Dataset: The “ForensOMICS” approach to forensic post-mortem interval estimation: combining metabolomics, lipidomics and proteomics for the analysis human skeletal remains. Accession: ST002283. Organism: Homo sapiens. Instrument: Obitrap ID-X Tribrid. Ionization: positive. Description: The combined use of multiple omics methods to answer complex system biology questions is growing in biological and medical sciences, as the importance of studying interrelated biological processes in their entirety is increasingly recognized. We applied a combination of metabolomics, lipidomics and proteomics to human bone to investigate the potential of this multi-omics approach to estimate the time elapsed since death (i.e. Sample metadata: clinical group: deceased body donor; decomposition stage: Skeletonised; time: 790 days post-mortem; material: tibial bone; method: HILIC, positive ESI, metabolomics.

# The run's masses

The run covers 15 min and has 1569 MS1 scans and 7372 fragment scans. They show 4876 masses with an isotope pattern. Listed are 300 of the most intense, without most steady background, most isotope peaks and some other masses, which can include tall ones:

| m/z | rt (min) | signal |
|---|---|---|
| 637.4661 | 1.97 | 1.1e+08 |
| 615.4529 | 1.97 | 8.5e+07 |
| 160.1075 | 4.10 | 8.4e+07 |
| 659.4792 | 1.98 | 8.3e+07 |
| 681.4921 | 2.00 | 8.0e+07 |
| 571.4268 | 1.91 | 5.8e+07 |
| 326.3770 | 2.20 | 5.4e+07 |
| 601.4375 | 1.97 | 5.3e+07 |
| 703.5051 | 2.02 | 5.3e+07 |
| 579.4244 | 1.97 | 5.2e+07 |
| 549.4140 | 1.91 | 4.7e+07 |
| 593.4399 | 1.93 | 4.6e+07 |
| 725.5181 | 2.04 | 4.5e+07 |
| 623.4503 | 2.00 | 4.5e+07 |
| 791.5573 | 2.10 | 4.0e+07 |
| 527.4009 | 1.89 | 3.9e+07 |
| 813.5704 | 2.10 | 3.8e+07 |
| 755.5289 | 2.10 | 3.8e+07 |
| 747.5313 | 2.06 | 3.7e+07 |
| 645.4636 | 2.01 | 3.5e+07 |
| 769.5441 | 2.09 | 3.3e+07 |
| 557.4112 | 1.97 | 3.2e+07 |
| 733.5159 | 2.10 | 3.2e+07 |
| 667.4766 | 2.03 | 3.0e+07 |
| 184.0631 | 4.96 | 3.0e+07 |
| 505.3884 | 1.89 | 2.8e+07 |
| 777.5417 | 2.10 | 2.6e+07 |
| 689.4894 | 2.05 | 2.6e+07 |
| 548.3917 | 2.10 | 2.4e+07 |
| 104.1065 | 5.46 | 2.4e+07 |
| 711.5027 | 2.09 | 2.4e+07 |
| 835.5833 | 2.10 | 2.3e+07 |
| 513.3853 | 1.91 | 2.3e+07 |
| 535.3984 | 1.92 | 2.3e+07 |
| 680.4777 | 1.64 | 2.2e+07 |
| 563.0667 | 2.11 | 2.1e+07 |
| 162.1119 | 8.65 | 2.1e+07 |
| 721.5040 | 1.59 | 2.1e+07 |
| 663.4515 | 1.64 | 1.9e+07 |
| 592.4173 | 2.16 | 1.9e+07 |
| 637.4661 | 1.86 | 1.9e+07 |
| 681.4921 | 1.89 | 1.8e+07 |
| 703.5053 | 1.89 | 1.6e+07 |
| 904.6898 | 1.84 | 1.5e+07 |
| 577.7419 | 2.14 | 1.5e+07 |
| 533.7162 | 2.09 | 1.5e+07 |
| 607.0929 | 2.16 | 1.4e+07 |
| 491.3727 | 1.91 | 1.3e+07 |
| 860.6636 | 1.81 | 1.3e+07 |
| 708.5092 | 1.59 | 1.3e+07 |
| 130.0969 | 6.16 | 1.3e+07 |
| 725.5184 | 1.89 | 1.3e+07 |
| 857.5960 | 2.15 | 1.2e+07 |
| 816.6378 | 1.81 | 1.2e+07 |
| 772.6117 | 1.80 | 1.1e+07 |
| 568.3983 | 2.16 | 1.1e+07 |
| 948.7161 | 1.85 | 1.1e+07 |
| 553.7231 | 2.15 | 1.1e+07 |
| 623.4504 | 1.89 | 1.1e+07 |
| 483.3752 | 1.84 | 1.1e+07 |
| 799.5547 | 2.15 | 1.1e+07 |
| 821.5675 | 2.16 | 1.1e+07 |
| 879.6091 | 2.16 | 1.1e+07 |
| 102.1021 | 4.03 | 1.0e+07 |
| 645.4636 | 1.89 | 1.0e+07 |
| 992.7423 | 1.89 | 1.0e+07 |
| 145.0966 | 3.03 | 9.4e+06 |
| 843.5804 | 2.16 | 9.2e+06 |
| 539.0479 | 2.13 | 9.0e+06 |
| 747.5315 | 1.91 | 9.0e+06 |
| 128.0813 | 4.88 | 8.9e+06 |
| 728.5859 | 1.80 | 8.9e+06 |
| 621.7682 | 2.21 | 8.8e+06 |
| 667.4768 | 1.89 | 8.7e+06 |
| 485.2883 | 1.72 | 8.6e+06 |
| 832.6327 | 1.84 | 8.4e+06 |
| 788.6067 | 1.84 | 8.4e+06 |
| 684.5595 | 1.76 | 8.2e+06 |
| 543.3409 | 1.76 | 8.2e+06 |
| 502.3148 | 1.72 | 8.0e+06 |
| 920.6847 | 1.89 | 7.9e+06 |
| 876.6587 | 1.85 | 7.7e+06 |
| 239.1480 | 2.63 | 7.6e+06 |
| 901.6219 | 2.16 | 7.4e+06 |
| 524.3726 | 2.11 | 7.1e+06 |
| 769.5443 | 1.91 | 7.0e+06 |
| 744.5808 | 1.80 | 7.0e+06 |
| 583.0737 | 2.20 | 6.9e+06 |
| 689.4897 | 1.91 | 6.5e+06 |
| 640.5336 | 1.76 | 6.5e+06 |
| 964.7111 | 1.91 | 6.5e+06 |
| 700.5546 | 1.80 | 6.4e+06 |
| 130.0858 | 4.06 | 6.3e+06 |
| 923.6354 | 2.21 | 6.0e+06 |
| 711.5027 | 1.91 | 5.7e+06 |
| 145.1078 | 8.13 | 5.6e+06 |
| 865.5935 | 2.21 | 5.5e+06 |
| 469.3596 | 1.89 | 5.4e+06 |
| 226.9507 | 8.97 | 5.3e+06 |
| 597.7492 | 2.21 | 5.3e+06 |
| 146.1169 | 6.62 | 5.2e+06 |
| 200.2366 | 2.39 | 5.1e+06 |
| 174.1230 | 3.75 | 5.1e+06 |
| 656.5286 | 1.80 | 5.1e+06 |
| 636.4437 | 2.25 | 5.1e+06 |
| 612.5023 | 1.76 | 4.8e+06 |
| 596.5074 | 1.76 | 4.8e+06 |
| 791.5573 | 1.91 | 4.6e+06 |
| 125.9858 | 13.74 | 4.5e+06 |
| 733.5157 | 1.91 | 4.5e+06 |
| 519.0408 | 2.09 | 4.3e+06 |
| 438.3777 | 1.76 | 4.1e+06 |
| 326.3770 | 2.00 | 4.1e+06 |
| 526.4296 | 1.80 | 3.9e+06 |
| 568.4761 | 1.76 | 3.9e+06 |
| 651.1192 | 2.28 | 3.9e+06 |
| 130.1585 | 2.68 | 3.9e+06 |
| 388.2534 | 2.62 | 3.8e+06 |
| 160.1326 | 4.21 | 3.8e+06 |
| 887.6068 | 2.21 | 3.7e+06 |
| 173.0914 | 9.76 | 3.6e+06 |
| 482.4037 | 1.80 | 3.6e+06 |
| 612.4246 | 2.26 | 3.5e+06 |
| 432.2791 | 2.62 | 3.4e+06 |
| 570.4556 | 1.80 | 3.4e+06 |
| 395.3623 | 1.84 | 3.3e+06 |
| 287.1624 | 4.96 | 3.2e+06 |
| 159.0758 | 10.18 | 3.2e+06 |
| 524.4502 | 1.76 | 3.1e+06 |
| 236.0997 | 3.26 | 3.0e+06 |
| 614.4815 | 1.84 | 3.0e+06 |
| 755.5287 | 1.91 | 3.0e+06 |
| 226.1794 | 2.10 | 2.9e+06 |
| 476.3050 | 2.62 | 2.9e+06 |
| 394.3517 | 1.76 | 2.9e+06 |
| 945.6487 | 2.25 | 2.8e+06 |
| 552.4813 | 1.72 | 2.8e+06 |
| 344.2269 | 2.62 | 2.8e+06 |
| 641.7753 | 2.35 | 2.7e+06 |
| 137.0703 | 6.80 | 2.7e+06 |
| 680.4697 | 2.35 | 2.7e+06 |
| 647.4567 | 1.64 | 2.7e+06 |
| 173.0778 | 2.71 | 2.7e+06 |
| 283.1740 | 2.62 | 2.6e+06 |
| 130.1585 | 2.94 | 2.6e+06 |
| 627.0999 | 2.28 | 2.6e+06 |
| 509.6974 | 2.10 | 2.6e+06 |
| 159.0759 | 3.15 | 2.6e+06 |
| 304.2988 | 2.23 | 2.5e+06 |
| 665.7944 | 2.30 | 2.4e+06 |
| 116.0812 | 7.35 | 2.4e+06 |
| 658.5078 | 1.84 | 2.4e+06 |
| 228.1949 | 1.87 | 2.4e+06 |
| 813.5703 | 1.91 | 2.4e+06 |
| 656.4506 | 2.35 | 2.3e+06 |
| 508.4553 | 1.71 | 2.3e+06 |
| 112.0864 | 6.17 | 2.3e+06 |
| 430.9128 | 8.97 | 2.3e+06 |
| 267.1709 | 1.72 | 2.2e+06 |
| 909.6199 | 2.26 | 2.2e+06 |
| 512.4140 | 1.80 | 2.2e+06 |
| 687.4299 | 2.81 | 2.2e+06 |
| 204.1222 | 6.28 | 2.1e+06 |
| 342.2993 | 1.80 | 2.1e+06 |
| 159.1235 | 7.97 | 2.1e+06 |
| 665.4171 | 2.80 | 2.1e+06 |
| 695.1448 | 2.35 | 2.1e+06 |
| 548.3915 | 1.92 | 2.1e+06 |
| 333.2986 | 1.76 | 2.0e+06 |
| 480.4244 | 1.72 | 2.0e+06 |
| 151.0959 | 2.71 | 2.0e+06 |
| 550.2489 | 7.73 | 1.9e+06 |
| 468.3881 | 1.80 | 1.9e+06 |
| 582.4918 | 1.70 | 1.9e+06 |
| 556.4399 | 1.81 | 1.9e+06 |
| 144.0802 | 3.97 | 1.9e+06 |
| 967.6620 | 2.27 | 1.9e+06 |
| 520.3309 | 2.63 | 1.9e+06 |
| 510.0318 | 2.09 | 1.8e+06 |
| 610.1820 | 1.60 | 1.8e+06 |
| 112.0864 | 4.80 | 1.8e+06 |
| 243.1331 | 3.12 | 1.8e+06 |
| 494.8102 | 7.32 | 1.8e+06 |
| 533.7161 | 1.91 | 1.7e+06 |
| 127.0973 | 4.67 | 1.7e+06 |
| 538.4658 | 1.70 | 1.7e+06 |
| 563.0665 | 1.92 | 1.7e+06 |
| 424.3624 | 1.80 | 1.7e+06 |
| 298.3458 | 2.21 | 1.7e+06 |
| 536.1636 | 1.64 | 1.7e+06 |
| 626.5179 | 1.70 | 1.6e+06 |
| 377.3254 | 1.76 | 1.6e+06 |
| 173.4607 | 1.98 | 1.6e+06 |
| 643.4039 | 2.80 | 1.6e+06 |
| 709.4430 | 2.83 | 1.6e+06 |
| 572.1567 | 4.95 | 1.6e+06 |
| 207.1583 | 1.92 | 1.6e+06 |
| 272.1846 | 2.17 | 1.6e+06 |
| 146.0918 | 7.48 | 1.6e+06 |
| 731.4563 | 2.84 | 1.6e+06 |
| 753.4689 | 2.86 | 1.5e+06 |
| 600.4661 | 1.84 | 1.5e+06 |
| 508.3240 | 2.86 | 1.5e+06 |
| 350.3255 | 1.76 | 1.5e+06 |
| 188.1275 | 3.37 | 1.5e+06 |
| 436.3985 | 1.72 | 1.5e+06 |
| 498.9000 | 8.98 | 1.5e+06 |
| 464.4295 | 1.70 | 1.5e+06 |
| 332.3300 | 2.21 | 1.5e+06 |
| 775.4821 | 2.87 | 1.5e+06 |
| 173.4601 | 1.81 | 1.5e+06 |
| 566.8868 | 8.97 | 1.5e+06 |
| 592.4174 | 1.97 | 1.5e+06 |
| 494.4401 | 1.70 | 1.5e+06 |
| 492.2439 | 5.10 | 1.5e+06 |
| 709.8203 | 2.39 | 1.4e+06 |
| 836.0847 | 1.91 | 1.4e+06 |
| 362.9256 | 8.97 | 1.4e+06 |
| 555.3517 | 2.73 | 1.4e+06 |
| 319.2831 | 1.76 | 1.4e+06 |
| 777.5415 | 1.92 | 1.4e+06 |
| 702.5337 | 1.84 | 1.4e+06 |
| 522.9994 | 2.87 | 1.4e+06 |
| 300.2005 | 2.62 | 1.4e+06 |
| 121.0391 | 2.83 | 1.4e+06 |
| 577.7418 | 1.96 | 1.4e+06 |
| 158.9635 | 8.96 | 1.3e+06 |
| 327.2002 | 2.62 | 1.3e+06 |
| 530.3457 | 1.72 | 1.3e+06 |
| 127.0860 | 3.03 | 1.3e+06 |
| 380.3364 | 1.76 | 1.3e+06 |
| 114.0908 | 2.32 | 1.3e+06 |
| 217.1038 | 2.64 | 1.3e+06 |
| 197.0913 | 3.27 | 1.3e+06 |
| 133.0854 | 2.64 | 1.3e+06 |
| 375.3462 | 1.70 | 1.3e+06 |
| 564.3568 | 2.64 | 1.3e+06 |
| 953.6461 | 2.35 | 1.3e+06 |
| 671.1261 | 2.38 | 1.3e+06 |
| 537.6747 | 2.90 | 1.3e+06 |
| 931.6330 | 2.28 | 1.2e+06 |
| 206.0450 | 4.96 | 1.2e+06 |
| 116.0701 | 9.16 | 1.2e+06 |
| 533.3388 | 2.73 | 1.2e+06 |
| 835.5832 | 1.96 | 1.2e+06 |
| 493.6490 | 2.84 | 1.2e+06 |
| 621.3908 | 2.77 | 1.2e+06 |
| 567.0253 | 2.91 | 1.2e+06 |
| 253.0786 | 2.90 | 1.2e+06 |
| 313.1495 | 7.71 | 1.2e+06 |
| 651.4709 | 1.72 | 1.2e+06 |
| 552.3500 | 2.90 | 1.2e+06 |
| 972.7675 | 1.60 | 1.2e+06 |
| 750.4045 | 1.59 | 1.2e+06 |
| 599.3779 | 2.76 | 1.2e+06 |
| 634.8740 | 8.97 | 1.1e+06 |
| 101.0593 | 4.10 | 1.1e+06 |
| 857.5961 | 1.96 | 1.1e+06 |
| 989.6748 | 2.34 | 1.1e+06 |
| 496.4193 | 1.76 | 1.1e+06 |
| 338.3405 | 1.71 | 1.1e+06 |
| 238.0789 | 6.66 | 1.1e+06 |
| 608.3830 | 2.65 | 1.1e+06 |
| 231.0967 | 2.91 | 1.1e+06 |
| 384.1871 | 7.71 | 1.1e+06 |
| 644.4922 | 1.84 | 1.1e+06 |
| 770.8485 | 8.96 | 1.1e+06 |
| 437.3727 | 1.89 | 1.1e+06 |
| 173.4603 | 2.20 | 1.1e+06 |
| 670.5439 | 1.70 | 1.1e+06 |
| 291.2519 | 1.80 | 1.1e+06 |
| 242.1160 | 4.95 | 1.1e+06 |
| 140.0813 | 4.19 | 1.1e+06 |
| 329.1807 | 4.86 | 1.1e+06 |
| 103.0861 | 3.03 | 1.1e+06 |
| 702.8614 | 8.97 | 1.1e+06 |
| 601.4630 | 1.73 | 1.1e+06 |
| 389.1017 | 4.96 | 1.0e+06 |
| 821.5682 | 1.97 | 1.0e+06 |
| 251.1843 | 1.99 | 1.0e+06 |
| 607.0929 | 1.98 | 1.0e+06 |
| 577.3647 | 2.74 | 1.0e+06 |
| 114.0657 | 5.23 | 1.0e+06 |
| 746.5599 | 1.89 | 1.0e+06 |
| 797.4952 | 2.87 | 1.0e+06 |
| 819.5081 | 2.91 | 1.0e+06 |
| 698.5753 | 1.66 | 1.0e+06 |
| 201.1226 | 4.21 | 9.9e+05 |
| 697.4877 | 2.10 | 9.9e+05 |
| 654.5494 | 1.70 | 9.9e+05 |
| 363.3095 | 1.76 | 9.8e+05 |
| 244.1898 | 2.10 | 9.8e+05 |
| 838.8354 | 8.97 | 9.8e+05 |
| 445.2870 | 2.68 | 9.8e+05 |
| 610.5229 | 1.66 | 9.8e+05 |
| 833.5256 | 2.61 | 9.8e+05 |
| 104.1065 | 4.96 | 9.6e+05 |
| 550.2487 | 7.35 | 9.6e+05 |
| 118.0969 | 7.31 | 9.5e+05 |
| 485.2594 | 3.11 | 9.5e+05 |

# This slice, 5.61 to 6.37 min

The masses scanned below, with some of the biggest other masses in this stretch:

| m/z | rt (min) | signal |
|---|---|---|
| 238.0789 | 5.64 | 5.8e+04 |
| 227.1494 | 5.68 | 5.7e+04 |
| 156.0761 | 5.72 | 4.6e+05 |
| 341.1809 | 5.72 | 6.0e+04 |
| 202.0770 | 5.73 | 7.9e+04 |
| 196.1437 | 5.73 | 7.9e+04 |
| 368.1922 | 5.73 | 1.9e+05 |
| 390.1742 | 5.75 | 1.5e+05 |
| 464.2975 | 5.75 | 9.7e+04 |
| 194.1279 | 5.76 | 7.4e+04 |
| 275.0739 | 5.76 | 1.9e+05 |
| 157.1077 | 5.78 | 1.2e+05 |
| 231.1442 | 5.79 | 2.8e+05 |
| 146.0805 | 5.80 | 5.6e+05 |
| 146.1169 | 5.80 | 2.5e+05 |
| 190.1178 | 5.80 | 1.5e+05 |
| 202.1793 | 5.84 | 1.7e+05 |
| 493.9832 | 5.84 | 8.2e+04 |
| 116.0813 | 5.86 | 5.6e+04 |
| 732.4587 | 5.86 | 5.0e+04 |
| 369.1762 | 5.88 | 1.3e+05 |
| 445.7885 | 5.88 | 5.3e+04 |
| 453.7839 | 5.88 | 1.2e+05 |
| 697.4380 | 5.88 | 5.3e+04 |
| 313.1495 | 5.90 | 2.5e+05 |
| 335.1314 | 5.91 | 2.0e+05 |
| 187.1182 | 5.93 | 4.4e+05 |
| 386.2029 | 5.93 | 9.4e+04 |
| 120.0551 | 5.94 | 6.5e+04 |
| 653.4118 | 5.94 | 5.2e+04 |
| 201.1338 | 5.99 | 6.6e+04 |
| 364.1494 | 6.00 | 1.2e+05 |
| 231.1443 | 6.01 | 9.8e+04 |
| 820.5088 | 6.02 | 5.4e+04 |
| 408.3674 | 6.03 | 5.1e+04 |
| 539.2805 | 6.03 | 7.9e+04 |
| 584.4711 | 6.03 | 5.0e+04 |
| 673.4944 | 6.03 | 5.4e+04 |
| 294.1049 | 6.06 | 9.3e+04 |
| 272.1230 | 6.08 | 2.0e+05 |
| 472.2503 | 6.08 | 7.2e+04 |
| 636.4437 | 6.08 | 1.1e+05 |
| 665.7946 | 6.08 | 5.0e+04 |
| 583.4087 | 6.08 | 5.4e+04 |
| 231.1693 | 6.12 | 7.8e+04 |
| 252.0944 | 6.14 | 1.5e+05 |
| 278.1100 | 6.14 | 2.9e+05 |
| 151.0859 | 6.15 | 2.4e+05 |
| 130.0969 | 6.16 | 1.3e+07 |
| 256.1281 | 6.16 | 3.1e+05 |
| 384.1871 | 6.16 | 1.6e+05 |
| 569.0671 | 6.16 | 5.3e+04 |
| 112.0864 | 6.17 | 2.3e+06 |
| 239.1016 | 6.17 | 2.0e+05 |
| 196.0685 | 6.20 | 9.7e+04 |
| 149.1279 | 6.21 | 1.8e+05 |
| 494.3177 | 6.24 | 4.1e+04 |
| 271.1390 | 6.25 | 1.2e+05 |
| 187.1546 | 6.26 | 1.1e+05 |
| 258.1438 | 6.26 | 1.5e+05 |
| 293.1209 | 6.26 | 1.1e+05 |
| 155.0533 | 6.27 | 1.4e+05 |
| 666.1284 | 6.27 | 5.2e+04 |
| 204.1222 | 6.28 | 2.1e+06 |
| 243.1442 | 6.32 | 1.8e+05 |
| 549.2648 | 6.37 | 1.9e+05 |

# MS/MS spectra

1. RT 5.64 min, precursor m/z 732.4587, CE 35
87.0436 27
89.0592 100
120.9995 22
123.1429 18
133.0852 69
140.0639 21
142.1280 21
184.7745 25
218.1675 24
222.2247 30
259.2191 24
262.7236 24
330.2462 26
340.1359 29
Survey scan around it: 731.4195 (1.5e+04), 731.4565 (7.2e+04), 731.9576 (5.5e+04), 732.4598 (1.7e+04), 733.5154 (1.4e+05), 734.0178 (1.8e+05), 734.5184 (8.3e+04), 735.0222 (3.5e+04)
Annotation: Unassigned. The spectrum may be mixed.

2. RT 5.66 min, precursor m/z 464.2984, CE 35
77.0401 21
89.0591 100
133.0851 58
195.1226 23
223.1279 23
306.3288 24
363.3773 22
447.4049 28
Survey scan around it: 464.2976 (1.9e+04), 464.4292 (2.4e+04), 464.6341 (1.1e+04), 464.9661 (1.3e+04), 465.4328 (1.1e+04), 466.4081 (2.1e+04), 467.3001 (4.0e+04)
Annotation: Unknown. The spectrum may be mixed.

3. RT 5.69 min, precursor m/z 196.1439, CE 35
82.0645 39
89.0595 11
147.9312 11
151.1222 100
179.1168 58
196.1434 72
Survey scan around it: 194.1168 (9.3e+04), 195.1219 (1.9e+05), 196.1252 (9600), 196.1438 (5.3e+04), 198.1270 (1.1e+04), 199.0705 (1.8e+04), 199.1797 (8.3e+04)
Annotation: Likely formula C10H17N3O ([M+H]+, ion C10H18N3O+). Estimated probability 0.77.
Candidates for C10H17N3O [M+H]+, with the chance of each:
1-(4-cyanobutyl)pyrrolidine-2-carboxamide, N#CCCCCN1CCCC1C(N)=O: 12%
something else: 88%
Fragment ions:
82.0645 C5H8N+
151.1222 C9H15N2+ (loss of CH3NO)
179.1168 C10H15N2O+ (loss of NH3)
196.1434 C10H18N3O+ precursor

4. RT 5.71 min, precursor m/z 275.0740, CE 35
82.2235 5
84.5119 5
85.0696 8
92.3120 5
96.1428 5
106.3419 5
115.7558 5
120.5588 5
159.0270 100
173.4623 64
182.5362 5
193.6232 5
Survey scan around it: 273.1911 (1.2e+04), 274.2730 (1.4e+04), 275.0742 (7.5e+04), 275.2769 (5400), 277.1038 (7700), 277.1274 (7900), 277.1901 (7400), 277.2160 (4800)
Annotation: Composition C10H12N4NaO4+; not identified further. A better scan would help confirm this. Estimated probability 0.90.
Candidates for C10H12N4O4 [M+Na]+, with the chance of each:
Deoxyinosine, O=c1[nH]cnc2c1ncn2C1CC(O)C(CO)O1: 39%
O=c1[nH]cnc2c1ncn2C1OC(CO)CC1O: 3%
Nebularine, OCC1OC(n2cnc3cncnc32)C(O)C1O: 3%
something else: 55%
Fragment ions:
159.0270 C5H4N4NaO+

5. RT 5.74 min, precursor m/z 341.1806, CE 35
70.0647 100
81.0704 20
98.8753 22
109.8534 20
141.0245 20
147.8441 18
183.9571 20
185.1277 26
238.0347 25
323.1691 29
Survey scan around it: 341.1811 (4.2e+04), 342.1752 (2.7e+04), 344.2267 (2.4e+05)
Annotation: Best ion formula, uncertain: C15H25N4O5+. Another ion of the same compound would help confirm this. Estimated probability 0.56.
Fragment ions:
70.0647 C4H8N+
81.0704 C6H9+
185.1277 C9H17N2O2+
323.1691 C15H23N4O4+ (loss of H2O)

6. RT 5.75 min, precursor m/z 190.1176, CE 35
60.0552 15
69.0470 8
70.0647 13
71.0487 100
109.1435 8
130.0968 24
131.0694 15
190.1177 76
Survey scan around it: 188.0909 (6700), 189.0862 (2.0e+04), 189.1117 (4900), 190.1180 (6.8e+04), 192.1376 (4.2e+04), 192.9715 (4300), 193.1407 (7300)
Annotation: Likely formula C7H15N3O3 ([M+H]+, ion C7H16N3O3+). Estimated probability 0.98.
Candidates for C7H15N3O3 [M+H]+, with the chance of each:
COC(=O)C(O)CCCNC(=N)N (in silico): 15%
CC(=O)OC(CO)CCNC(=N)N (in silico): 3%
something else: 82%
Fragment ions:
70.0647 C4H8N+
71.0487 C4H7O+
130.0968 C5H12N3O+ (loss of C2H4O2)
131.0694 C6H11O3+ (loss of CH5N3)
190.1177 C7H16N3O3+ precursor

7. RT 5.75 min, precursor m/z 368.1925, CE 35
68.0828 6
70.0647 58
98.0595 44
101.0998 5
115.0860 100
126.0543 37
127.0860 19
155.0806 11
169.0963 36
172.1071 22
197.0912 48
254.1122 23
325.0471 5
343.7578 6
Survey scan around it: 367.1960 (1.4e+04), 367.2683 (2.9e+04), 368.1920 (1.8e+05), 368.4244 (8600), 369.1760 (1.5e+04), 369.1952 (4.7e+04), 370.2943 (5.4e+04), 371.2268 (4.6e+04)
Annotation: Likely formula C16H25N5O5 ([M+H]+, ion C16H26N5O5+). Estimated probability 0.79.
Candidates for C16H25N5O5 [M+H]+, with the chance of each:
CC(NC(=O)C1CCCN1C=O)C(=O)NCC(=O)N1CCCC1C(N)=O (in silico): 20%
something else: 80%
Fragment ions:
70.0647 C4H8N+
98.0595 C5H8NO+
115.0860 C5H11N2O+
126.0543 C6H8NO2+
127.0860 C6H11N2O+
155.0806 C7H11N2O2+
169.0963 C8H13N2O2+
172.1071 C7H14N3O2+
197.0912 C9H13N2O3+
254.1122 C11H16N3O4+

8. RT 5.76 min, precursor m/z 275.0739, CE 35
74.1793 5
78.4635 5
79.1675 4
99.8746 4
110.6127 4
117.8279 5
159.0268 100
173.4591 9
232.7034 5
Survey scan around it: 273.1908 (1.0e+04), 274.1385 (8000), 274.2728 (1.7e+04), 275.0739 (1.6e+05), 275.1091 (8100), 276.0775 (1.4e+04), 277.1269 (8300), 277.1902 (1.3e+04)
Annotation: Composition C10H12N4NaO4+; not identified further. A better scan would help confirm this. Estimated probability 0.90.
Candidates for C10H12N4O4 [M+Na]+, with the chance of each:
Deoxyinosine, O=c1[nH]cnc2c1ncn2C1CC(O)C(CO)O1: 39%
O=c1[nH]cnc2c1ncn2C1OC(CO)CC1O: 3%
Nebularine, OCC1OC(n2cnc3cncnc32)C(O)C1O: 3%
something else: 55%
Fragment ions:
159.0268 C5H4N4NaO+

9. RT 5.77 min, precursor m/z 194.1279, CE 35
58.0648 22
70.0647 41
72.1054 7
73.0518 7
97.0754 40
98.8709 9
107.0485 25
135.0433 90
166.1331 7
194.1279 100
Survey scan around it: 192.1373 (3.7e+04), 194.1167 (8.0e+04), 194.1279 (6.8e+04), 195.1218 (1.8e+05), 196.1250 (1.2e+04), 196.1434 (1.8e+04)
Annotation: Composition C10H16N3O+; not identified further. Estimated probability 0.95. The spectrum may be mixed.
Fragment ions:
58.0648 C3H8N+
70.0647 C4H8N+
97.0754 C5H9N2+ (loss of C5H7NO)
107.0485 C7H7O+ (loss of C3H9N3)
166.1331 C9H16N3+ (loss of CO)
194.1279 C10H16N3O+ precursor

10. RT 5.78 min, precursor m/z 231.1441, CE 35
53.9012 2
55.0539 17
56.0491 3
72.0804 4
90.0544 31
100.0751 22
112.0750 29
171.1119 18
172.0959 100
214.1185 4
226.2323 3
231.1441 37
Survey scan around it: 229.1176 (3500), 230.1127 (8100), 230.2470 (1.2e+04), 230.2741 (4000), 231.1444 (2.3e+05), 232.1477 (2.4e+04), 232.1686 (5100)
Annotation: Likely formula C9H18N4O3 ([M+H]+, ion C9H19N4O3+). Estimated probability 0.99. Class: Carboxylic acids and derivatives.
Candidates for C9H18N4O3 [M+H]+, with the chance of each:
COC(=O)CNC(=O)CCCCN=C(N)N (in silico): 9%
NC(N)=NCCCCC(=O)NCCC(=O)O (in silico): 8%
something else: 83%
Fragment ions:
55.0539 C4H7+
90.0544 C3H8NO2+
100.0751 C5H10NO+
112.0750 C6H10NO+
171.1119 C8H15N2O2+ (loss of CH4N2O)
172.0959 C8H14NO3+ (loss of CH5N3)
231.1441 C9H19N4O3+ precursor

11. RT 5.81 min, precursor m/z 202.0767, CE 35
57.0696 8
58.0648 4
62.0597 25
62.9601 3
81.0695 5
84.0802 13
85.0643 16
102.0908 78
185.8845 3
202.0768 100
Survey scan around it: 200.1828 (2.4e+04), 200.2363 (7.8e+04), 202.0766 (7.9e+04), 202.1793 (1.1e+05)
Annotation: No confident match or formula. The spectrum may be mixed.

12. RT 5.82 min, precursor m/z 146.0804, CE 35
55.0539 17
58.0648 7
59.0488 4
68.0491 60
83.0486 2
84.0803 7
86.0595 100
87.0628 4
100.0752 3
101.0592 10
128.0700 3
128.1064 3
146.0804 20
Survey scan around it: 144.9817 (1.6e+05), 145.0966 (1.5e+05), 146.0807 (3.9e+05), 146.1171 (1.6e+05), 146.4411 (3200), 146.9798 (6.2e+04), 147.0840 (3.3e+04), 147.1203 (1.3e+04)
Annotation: Likely formula C6H11NO3 ([M+H]+, ion C6H12NO3+). Estimated probability 0.99.
Candidates for C6H11NO3 [M+H]+, with the chance of each:
COC(=O)C1CC(O)CN1: 43%
something else: 57%
Fragment ions:
55.0539 C4H7+ (loss of C2H5NO3)
58.0648 C3H8N+ (loss of C3H4O3)
68.0491 C4H6N+ (loss of C2H6O3)
84.0803 C5H10N+ (loss of CH2O3)
86.0595 C4H8NO+ (loss of C2H4O2)
101.0592 C5H9O2+ (loss of CH3NO)
146.0804 C6H12NO3+ precursor

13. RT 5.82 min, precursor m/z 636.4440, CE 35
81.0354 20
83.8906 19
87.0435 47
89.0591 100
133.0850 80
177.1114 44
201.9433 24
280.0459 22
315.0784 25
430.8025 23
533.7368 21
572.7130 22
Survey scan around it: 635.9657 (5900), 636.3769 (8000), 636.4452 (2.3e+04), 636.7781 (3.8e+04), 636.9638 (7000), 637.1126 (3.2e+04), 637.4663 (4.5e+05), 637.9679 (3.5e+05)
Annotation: Candidate ion formulas, none certain: C36H62NO8+ 0.50. The spectrum may be mixed.

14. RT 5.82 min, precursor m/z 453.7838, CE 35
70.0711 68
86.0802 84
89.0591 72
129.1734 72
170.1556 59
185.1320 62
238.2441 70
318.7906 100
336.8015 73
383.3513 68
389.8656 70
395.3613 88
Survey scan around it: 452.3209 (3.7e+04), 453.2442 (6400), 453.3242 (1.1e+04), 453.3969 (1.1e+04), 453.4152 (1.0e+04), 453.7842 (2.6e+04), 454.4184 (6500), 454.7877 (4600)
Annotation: Likely inorganic or metal-containing ion. A better scan would help confirm this. Estimated probability 0.78. The spectrum may be mixed.

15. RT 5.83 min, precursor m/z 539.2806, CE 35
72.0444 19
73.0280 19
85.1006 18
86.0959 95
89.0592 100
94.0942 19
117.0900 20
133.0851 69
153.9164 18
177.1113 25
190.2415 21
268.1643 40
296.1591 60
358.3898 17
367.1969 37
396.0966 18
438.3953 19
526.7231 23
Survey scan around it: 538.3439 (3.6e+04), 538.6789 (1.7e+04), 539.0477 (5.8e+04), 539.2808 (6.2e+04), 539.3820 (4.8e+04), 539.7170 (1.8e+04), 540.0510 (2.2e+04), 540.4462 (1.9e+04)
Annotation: Best ion formula, uncertain: C24H39N6O8+. Estimated probability 0.72. The spectrum may be mixed.
Fragment ions:
72.0444 C3H6NO+
73.0280 C3H5O2+
85.1006 C6H13+
86.0959 C5H12N+
89.0592 C4H9O2+
117.0900 C6H13O2+
133.0851 C6H13O3+
177.1113 C8H17O4+
268.1643 C13H22N3O3+
296.1591 C14H22N3O4+
367.1969 C19H29NO6+•

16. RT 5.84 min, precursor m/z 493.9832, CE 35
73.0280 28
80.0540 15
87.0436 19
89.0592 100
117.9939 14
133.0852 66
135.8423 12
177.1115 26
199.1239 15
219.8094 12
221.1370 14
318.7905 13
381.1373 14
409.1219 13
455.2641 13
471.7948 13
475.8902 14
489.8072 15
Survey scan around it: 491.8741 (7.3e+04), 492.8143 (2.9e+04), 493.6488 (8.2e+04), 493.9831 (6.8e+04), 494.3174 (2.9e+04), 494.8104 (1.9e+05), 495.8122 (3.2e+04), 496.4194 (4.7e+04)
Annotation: Not annotated. The spectrum may be mixed.

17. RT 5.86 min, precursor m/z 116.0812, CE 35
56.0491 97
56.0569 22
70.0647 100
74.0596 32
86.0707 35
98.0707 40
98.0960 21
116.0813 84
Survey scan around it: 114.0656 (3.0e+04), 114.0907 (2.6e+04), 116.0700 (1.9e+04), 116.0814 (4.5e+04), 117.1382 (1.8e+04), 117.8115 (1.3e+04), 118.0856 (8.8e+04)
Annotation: Likely formula C4H9N3O ([M+H]+, ion C4H10N3O+). Estimated probability 0.92.
Fragment ions:
56.0491 C3H6N+ (loss of CH4N2O)
74.0596 C3H8NO+ (loss of CH2N2)
86.0707 C3H8N3+ (loss of CH2O)
98.0707 C4H8N3+ (loss of H2O)
116.0813 C4H10N3O+ precursor

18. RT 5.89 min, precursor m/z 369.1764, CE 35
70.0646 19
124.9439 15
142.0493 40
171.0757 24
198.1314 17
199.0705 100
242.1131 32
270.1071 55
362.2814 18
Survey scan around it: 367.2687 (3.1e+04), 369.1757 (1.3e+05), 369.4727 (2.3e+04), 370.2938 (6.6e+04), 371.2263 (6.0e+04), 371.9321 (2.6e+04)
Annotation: Unknown.

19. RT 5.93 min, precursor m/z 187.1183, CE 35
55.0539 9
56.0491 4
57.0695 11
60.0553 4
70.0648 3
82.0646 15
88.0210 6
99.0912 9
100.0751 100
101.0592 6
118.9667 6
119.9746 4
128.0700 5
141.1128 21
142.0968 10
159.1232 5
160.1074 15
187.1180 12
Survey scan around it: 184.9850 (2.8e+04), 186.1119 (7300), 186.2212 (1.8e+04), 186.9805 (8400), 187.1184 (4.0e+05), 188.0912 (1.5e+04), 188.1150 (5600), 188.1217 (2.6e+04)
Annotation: Composition C7H15N4O2+; not identified further. Estimated probability 0.95.
Fragment ions:
55.0539 C4H7+
56.0491 C3H6N+
57.0695 C4H9+
82.0646 C5H8N+
99.0912 C5H11N2+ (loss of C2H4N2O2)
100.0751 C5H10NO+ (loss of C2H5N3O)
101.0592 C5H9O2+ (loss of C2H6N4)
128.0700 C6H10NO2+ (loss of CH5N3)
141.1128 C6H13N4+ (loss of CH2O2)
142.0968 C6H12N3O+ (loss of CH3NO)
159.1232 C6H15N4O+ (loss of CO)
160.1074 C6H14N3O2+ (loss of HCN)
187.1180 C7H15N4O2+ precursor

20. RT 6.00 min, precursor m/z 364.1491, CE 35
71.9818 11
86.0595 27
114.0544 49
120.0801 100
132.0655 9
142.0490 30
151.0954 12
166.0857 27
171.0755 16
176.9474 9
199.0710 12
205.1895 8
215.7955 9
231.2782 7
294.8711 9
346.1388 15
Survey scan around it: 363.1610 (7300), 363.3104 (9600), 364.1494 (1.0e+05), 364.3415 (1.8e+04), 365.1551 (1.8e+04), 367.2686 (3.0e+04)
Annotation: Likely formula C17H21N3O6 ([M+H]+, ion C17H22N3O6+). Estimated probability 0.94.
Candidates for C17H21N3O6 [M+H]+, with the chance of each:
O=CN1CC(O)CC1C(=O)NCC(=O)NC(Cc1ccccc1)C(=O)O (in silico): 19%
something else: 81%
Fragment ions:
86.0595 C4H8NO+
114.0544 C5H8NO2+
120.0801 C8H10N+
132.0655 C5H10NO3+
142.0490 C6H8NO3+
151.0954 C6H15O4+
166.0857 C9H12NO2+
171.0755 C7H11N2O3+
199.0710 C8H11N2O4+
346.1388 C17H20N3O5+ (loss of H2O)

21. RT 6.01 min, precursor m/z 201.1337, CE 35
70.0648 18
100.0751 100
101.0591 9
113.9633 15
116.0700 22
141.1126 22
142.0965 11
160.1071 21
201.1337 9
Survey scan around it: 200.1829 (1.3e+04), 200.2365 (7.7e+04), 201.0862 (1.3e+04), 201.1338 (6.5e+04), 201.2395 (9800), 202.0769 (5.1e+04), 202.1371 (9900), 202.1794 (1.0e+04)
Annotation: Composition C8H17N4O2+; not identified further. Estimated probability 0.98.
Fragment ions:
70.0648 C4H8N+
100.0751 C5H10NO+
101.0591 C5H9O2+
116.0700 C5H10NO2+ (loss of C3H7N3)
141.1126 C6H13N4+ (loss of C2H4O2)
142.0965 C6H12N3O+ (loss of C2H5NO)
160.1071 C6H14N3O2+ (loss of C2H3N)
201.1337 C8H17N4O2+ precursor

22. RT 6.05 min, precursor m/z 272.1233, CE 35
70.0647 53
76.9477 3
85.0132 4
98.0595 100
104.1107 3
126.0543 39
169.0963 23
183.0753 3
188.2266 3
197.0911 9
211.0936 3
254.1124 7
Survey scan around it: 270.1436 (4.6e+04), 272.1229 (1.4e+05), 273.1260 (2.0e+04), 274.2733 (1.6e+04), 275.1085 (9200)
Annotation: Likely formula C11H17N3O5 ([M+H]+, ion C11H18N3O5+). Estimated probability 0.96. Class: Carboxylic acids and derivatives.
Candidates for C11H17N3O5 [M+H]+, with the chance of each:
CC(NC(=O)C1CCCN1C=O)C(=O)NCC(=O)O (in silico): 21%
something else: 79%
Fragment ions:
70.0647 C4H8N+
98.0595 C5H8NO+
126.0543 C6H8NO2+
169.0963 C8H13N2O2+
197.0911 C9H13N2O3+ (loss of C2H5NO2)
254.1124 C11H16N3O4+ (loss of H2O)

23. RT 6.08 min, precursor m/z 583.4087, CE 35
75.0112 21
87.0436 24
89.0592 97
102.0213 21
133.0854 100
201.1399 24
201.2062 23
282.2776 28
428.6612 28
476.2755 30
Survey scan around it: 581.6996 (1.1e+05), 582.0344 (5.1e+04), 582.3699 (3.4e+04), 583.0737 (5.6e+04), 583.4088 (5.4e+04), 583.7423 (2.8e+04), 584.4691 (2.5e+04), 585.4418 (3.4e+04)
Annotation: Not annotated. The spectrum may be mixed.

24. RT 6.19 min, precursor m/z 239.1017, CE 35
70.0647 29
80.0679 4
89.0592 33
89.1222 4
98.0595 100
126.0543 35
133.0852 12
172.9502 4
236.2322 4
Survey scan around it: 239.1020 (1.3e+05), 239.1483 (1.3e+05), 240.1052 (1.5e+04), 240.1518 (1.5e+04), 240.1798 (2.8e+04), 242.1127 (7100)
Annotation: Composition C11H15N2O4+; not identified further. Estimated probability 0.99. Class: Carboxylic acids and derivatives.
Candidates for C11H14N2O4 [M+H]+, with the chance of each:
2-[[2-(2-oxopyrrolidin-1-yl)acetyl]amino]pent-4-ynoic acid, C#CCC(NC(=O)CN1CCCC1=O)C(=O)O: 37%
C#CCN(CC(=O)O)C(=O)CN1CCCC1=O: 13%
Dietziamide C, CC1NC(=O)C(CC2=C(O)C(C)NC2=O)=C1O: 3%
something else: 47%
Fragment ions:
70.0647 C4H8N+
89.0592 C4H9O2+
98.0595 C5H8NO+
126.0543 C6H8NO2+

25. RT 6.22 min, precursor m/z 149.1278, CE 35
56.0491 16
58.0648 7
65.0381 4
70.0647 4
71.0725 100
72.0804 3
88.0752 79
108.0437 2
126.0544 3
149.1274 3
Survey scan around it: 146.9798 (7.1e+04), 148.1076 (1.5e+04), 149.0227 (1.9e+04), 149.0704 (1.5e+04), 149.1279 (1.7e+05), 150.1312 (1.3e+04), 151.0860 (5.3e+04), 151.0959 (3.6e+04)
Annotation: Composition C6H17N2O2+; not identified further. Estimated probability 0.99.
Fragment ions:
56.0491 C3H6N+
58.0648 C3H8N+ (loss of C3H9NO2)
70.0647 C4H8N+
88.0752 C4H10NO+ (loss of C2H7NO)
149.1274 C6H17N2O2+ precursor

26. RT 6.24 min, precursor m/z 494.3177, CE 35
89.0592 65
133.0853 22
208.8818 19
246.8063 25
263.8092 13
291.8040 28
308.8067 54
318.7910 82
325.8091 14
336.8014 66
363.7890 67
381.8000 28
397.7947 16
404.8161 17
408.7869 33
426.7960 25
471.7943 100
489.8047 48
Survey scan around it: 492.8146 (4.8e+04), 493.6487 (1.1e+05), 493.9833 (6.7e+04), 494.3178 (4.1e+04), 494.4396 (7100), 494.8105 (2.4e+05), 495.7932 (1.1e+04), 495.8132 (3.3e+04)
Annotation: Not annotated. The spectrum may be mixed.

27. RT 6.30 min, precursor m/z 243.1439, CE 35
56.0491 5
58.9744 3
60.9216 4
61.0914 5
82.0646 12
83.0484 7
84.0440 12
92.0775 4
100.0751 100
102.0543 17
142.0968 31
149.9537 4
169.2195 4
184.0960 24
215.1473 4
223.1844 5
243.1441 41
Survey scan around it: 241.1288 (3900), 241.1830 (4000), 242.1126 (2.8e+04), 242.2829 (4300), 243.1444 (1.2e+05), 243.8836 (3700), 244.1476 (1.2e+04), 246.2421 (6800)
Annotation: Likely formula C10H18N4O3 ([M+H]+, ion C10H19N4O3+). Estimated probability 0.92.
Candidates for C10H18N4O3 [M+H]+, with the chance of each:
NC(N)=NCCCCC(=O)NC1CCOC1=O (in silico): 13%
something else: 87%
Fragment ions:
56.0491 C3H6N+
82.0646 C5H8N+
83.0484 C5H7O+
84.0440 C4H6NO+
100.0751 C5H10NO+
102.0543 C4H8NO2+
142.0968 C6H12N3O+
184.0960 C9H14NO3+ (loss of CH5N3)
243.1441 C10H19N4O3+ precursor

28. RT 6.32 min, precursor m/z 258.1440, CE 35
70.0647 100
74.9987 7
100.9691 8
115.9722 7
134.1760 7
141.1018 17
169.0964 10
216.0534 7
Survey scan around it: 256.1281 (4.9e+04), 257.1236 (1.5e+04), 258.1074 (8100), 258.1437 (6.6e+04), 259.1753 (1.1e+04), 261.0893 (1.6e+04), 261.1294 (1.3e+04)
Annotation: Likely formula C11H19N3O4 ([M+H]+, ion C11H20N3O4+). Estimated probability 0.98. Class: Carboxylic acids and derivatives.
Candidates for C11H19N3O4 [M+H]+, with the chance of each:
Pro-Ala-Ala, CC(NC(=O)C(C)NC(=O)C1CCCN1)C(=O)O: 46%
something else: 54%
Fragment ions:
70.0647 C4H8N+
141.1018 C7H13N2O+
169.0964 C8H13N2O2+ (loss of C3H7NO2)

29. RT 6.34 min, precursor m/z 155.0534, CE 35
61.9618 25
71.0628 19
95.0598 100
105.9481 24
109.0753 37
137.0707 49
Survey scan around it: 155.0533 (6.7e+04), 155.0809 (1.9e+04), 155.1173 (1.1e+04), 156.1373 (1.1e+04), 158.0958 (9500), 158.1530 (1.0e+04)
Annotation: Not annotated.

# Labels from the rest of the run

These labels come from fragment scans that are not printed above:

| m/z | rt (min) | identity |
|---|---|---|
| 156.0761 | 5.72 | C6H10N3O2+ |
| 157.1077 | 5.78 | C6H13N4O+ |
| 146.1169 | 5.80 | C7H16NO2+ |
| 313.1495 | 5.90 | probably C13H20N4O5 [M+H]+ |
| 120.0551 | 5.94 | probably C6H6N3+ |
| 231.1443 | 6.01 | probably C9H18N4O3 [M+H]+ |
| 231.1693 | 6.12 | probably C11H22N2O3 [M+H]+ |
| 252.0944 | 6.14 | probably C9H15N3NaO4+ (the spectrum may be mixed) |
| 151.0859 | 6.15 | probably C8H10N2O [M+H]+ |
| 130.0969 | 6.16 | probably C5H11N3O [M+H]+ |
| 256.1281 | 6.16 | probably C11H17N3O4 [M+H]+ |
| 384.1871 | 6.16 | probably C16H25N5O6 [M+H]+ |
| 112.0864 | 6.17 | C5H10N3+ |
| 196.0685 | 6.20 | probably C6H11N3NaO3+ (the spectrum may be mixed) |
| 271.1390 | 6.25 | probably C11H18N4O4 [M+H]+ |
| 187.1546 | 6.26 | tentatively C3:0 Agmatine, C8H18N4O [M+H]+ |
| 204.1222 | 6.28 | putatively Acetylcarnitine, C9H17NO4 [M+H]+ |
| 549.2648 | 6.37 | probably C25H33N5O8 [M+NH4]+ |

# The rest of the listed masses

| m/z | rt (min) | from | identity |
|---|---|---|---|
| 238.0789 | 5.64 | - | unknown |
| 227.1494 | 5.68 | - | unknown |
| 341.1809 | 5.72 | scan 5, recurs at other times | tentatively C15H25N4O5+ (perhaps background, or a peak's tail) |
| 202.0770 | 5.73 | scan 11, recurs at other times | unknown (perhaps background, or a peak's tail) |
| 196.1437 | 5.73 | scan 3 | probably C10H17N3O [M+H]+ |
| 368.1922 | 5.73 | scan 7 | probably C16H25N5O5 [M+H]+ |
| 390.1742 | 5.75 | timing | probably [M+Na]+ of the molecule that gives 368.1922 (C16H25N5O5) |
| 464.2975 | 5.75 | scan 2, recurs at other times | unknown (perhaps background, or a peak's tail) |
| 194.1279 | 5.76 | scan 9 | C10H16N3O+ (the spectrum may be mixed) |
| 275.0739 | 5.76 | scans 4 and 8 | probably C10H12N4NaO4+ |
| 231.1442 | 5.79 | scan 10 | probably C9H18N4O3 [M+H]+ |
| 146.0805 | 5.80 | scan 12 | probably C6H11NO3 [M+H]+ |
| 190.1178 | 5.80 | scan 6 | probably C7H15N3O3 [M+H]+ |
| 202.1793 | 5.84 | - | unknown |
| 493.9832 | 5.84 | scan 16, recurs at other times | unknown (perhaps background, or a peak's tail) |
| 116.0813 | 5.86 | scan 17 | probably C4H9N3O [M+H]+ |
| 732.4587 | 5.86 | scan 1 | unknown |
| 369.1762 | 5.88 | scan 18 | unknown |
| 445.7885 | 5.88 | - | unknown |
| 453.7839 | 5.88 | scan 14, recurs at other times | probably an inorganic or metal-containing ion (perhaps background, or a peak's tail) |
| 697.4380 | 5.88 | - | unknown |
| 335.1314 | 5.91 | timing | probably [M+Na]+ of the molecule that gives 313.1495 (C13H20N4O5) |
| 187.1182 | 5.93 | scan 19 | C7H15N4O2+ |
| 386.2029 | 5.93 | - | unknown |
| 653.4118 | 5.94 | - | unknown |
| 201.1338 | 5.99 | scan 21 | C8H17N4O2+ |
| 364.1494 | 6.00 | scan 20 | probably C17H21N3O6 [M+H]+ |
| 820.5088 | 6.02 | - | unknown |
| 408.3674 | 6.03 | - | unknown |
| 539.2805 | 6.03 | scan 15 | tentatively C24H39N6O8+ (the spectrum may be mixed) |
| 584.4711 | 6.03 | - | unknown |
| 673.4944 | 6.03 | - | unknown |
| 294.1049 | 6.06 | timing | probably [M+Na]+ of the molecule that gives 272.1230 (C11H17N3O5) |
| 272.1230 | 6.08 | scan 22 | probably C11H17N3O5 [M+H]+ |
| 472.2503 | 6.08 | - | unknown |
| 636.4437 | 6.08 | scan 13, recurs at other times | unknown (perhaps background, or a peak's tail) |
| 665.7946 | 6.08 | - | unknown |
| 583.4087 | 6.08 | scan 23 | unknown |
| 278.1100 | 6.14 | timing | probably [M+Na]+ of the molecule that gives 256.1281 (C11H17N3O4) |
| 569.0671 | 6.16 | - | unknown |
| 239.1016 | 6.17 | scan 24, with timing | probably [M+H-NH3]+ of the molecule that gives 256.1281 (C11H17N3O4) |
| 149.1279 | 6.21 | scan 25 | C6H17N2O2+ |
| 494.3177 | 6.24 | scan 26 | unknown |
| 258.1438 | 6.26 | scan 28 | probably C11H19N3O4 [M+H]+ |
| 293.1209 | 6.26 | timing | probably [M+Na]+ of the molecule that gives 271.1390 (C11H18N4O4) |
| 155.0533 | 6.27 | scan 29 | unknown |
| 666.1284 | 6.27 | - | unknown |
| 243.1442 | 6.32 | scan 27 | probably C10H18N4O3 [M+H]+ |

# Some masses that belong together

- At 5.73 min, 2 masses probably come from one molecule, C16H25N5O5: 368.1922 [M+H]+ and 390.1742 [M+Na]+.
- At 5.90 min, 2 masses probably come from one molecule, C13H20N4O5: 313.1495 [M+H]+ and 335.1314 [M+Na]+.
- At 6.08 min, 2 masses probably come from one molecule, C11H17N3O5: 272.1230 [M+H]+ and 294.1049 [M+Na]+.
- At 6.16 min, 3 masses probably come from one molecule, C11H17N3O4: 256.1281 [M+H]+, 278.1100 [M+Na]+ and 239.1016 [M+H-NH3]+.
- At 6.25 min, 2 masses probably come from one molecule, C11H18N4O4: 271.1390 [M+H]+ and 293.1209 [M+Na]+.